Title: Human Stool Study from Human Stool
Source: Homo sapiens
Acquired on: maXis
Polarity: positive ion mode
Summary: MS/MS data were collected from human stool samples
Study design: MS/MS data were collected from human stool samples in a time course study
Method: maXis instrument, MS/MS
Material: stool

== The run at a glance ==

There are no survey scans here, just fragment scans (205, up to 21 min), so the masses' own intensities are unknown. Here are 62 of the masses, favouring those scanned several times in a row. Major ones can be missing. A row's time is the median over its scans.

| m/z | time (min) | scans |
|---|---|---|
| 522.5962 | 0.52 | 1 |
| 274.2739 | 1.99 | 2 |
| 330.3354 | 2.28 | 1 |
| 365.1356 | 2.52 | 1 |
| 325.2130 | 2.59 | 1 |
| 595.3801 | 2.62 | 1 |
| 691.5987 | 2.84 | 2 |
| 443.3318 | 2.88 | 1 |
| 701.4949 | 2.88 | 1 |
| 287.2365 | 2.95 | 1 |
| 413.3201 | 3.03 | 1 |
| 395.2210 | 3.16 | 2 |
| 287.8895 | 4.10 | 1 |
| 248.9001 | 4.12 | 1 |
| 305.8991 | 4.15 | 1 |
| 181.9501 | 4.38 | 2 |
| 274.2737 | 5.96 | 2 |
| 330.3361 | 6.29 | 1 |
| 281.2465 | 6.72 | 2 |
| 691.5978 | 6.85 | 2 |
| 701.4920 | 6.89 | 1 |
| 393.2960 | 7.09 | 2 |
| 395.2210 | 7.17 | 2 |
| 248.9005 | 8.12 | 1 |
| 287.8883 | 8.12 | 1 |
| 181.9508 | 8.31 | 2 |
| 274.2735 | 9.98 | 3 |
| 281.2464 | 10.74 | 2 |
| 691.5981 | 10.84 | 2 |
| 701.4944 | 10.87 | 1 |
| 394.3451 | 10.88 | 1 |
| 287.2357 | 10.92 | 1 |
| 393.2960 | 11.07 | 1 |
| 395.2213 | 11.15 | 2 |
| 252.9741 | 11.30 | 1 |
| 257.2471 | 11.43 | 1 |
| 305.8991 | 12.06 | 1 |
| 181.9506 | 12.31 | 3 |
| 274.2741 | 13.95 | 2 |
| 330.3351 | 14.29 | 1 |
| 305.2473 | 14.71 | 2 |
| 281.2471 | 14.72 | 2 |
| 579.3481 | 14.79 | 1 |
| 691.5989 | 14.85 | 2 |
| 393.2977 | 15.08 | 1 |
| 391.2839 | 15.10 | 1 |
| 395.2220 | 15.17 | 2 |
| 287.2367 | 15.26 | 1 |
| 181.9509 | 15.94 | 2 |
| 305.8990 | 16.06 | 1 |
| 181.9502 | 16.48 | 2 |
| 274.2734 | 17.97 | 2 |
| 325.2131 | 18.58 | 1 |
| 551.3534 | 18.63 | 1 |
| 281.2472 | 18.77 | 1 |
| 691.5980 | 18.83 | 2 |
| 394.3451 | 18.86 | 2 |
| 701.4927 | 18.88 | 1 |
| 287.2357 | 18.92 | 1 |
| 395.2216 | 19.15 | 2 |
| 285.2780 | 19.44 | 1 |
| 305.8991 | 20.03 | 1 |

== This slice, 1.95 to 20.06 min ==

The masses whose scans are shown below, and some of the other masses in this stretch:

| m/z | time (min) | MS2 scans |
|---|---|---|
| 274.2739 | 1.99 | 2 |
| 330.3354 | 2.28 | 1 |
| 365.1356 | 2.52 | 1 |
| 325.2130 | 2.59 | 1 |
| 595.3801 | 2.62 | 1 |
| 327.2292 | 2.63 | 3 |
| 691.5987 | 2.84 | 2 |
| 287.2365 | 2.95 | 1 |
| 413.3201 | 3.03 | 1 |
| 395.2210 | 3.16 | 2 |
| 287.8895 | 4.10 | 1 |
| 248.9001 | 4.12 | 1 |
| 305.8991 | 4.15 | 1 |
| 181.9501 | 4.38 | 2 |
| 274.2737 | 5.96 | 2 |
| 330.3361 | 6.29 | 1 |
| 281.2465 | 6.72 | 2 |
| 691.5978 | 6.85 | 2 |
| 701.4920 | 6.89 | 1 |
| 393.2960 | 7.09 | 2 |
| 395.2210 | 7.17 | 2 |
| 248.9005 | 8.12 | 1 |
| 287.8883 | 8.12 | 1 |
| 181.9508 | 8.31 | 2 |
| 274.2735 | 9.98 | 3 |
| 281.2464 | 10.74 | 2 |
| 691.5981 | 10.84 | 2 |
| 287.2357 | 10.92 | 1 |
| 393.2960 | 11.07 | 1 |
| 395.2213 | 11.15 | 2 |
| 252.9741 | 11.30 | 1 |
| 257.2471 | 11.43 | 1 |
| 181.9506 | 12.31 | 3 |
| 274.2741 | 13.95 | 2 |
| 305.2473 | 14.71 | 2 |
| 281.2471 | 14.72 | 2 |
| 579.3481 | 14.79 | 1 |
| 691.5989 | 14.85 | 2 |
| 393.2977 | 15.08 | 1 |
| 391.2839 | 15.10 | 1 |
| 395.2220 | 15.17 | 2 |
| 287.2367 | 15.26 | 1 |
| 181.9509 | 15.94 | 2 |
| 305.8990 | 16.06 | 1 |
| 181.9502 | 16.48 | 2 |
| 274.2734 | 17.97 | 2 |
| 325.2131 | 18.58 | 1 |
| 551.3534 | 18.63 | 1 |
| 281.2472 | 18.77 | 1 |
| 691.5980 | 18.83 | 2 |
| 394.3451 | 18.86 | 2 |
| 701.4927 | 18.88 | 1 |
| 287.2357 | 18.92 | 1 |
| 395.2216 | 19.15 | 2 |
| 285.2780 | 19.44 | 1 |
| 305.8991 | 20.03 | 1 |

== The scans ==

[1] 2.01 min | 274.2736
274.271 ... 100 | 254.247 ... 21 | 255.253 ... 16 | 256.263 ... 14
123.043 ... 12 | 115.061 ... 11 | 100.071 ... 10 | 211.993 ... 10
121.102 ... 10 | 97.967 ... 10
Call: Tentative composition C16H36NO2+.

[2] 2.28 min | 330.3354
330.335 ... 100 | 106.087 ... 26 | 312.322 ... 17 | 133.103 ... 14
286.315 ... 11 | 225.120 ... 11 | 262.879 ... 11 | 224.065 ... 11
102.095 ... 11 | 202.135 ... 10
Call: Tentative composition C20H44NO2+.

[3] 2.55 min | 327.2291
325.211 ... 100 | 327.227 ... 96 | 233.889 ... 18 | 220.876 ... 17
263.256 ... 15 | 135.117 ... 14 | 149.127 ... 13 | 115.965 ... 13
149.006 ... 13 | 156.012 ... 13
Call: Tentative composition C20H32NaO2+. This ion alone may not settle the call.

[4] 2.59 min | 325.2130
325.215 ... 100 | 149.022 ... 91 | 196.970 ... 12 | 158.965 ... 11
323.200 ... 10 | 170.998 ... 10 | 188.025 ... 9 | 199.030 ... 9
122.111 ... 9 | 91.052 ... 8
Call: Composition C20H30NaO2+; not identified further. This ion alone may not settle the call. Much of the strong signal is not assigned to this ion.

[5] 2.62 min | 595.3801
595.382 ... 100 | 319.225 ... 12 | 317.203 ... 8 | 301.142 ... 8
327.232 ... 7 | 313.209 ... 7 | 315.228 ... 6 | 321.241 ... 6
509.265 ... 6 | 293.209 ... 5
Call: Composition C31H56NaO9+; not identified further. This ion alone may not settle the call.

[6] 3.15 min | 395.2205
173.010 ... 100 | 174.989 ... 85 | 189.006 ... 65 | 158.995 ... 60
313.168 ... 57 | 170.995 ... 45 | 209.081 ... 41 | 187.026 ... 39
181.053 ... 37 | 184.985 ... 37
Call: Likely metal adduct ion. This scan alone may not settle the call.

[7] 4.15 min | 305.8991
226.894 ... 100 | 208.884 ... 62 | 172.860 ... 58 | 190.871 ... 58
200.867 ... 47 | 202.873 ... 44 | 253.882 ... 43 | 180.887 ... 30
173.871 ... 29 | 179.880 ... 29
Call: Tentative formulas, best first: C7H5BrN3O2S2+, score 0.10.

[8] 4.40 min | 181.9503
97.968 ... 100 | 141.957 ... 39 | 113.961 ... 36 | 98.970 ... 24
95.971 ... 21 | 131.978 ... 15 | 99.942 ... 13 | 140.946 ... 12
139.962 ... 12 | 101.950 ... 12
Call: Likely inorganic or metal-containing ion. This scan alone may not settle the call.

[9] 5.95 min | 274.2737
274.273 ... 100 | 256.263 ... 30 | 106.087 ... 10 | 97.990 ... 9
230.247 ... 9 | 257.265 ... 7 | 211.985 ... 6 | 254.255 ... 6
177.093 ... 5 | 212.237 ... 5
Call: Tentative composition C16H36NO2+.

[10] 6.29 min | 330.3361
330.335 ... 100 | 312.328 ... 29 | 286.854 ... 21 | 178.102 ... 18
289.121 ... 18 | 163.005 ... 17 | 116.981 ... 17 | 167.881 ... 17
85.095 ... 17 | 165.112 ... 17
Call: Tentative composition C20H44NO2+. This scan alone may not settle the call. Much of the strong signal is not assigned to this ion.

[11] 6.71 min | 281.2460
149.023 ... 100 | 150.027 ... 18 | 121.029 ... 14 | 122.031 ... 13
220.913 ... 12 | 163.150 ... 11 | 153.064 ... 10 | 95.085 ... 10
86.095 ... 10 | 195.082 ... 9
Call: Low-mass fragments fit 163.150 C12H19+.

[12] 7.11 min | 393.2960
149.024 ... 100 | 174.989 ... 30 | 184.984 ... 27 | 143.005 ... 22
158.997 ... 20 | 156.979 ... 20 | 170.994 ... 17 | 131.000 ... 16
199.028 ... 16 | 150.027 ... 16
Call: Tentative composition C22H42NaO4+. This scan alone may not settle the call. Much of the strong signal is not assigned to this ion.

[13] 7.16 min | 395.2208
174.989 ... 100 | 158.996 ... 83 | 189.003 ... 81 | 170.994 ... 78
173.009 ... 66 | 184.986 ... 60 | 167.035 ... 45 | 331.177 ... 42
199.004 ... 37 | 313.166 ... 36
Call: Likely metal adduct ion. This scan alone may not settle the call.

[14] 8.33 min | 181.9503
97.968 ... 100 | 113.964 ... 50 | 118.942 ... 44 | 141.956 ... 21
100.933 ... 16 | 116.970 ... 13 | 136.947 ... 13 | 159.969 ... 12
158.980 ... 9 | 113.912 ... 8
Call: Likely inorganic or metal-containing ion. This scan alone may not settle the call.

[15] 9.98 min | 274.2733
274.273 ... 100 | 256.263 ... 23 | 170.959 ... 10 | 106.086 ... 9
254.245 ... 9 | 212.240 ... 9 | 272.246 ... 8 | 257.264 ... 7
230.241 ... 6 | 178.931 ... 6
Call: Tentative composition C16H36NO2+.

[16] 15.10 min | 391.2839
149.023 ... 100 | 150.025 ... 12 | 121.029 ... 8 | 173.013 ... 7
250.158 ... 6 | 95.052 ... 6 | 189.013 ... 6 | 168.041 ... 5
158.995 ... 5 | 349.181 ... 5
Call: Likely formula C24H38O4 ([M+H]+, ion C24H39O4+). Likely class: Benzene and substituted derivatives.
Possible structures for C24H38O4 [M+H]+ (probability): 2-O-octan-3-yl 1-O-octyl benzene-1,2-dicarboxylate, CCCCCCCCOC(=O)c1ccccc1C(=O)OC(CC)CCCCC, p=0.08; Dioctyl Phthalate, CCCCCCCCOC(=O)c1ccccc1C(=O)OCCCCCCCC, p=0.05; 2-hexadecoxycarbonylbenzoic acid, CCCCCCCCCCCCCCCCOC(=O)c1ccccc1C(=O)O, p=0.04; something else, p=0.83
Assigned peaks: 121.029 C7H5O2+; 149.023 C8H5O3+

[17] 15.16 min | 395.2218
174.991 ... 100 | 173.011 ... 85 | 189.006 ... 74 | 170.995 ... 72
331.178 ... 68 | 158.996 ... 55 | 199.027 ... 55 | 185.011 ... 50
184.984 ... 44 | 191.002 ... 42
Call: Likely metal adduct ion. This scan alone may not settle the call.

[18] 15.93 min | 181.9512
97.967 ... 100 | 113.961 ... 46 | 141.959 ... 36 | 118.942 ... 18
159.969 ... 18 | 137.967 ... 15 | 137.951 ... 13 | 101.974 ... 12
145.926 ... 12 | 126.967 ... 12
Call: Likely inorganic or metal-containing ion. This scan alone may not settle the call.

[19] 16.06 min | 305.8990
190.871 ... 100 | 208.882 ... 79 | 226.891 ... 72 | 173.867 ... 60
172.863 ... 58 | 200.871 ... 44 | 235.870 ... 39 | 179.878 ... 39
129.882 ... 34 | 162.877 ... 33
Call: Likely inorganic or metal-containing ion. This scan alone may not settle the call.

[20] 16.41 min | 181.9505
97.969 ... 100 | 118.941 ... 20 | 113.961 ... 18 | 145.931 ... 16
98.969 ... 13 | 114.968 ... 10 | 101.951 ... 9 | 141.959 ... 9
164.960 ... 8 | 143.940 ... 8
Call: Likely inorganic or metal-containing ion. This scan alone may not settle the call.

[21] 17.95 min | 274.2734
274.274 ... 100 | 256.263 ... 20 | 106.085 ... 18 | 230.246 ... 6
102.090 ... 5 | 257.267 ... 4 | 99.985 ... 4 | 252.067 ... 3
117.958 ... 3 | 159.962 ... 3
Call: Tentative composition C16H36NO2+.

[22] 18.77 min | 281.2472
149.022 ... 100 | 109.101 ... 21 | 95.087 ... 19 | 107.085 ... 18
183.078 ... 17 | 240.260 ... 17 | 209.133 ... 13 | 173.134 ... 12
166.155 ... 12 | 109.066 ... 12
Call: Tentative composition C18H33O2+. Much of the strong signal is not assigned to this ion.

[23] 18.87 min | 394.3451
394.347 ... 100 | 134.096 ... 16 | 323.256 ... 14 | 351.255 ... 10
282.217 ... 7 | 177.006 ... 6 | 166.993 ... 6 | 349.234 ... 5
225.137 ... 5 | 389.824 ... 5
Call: Tentative composition C28H44N+. This scan alone may not settle the call.

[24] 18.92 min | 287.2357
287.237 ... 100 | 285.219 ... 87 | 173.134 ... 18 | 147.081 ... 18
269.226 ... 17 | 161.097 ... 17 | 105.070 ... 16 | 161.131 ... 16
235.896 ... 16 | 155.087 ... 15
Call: Composition C20H31O+; not identified further.

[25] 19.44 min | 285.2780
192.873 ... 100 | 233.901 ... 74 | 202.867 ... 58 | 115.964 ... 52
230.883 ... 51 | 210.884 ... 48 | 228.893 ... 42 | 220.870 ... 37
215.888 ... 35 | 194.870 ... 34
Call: Likely inorganic or metal-containing ion. This scan alone may not settle the call.

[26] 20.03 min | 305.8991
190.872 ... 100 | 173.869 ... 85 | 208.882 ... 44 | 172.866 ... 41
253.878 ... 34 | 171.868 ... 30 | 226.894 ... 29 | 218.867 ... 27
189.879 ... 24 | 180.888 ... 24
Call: Likely inorganic or metal-containing ion. This scan alone may not settle the call.

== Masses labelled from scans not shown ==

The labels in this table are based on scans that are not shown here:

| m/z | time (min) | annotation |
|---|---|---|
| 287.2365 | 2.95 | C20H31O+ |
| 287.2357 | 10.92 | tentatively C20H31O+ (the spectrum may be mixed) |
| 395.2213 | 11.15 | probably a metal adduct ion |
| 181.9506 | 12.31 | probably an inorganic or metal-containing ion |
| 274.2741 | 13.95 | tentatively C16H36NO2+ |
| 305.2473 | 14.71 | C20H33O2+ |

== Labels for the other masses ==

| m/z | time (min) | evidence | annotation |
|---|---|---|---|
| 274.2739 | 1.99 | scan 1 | tentatively C16H36NO2+ |
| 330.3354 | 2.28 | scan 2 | tentatively C20H44NO2+ |
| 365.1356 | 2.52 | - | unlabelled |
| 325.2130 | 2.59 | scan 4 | probably C20H30NaO2+ (the spectrum may be mixed) |
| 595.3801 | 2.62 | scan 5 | probably C31H56NaO9+ |
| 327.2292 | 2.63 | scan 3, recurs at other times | tentatively C20H32NaO2+ (perhaps background, or a peak's tail) |
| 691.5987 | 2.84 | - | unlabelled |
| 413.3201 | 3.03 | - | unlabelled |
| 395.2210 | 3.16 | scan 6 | probably a metal adduct ion |
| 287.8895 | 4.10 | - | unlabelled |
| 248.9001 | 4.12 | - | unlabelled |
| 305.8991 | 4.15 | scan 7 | unlabelled |
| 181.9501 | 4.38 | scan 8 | probably an inorganic or metal-containing ion |
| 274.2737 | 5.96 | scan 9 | tentatively C16H36NO2+ |
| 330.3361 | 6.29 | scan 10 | tentatively C20H44NO2+ (the spectrum may be mixed) |
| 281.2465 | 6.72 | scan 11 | unlabelled |
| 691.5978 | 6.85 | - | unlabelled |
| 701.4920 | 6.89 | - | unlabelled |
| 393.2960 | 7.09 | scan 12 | tentatively C22H42NaO4+ (the spectrum may be mixed) |
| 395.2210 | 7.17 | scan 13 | probably a metal adduct ion |
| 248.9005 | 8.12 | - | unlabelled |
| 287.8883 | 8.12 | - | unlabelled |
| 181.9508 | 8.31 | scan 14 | probably an inorganic or metal-containing ion |
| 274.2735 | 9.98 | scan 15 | tentatively C16H36NO2+ |
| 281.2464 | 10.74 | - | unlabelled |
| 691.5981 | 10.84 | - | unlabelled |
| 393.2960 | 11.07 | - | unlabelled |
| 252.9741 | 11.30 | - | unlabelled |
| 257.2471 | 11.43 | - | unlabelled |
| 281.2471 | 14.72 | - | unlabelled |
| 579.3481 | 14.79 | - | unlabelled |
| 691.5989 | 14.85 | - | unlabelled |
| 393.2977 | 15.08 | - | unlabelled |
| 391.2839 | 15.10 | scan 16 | probably C24H38O4 [M+H]+ |
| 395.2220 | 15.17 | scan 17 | probably a metal adduct ion |
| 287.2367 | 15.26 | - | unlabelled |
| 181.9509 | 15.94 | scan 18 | probably an inorganic or metal-containing ion |
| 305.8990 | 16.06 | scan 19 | probably an inorganic or metal-containing ion |
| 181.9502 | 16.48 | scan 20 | probably an inorganic or metal-containing ion |
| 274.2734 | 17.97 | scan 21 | tentatively C16H36NO2+ |
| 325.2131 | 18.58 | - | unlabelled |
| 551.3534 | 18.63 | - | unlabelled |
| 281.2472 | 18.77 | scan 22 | tentatively C18H33O2+ (the spectrum may be mixed) |
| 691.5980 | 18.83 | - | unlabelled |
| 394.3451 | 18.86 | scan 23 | tentatively C28H44N+ |
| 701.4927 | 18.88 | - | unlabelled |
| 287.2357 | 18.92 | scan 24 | probably C20H31O+ |
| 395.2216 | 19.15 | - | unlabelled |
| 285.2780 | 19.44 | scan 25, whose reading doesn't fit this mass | unlabelled |
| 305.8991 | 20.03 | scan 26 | probably an inorganic or metal-containing ion |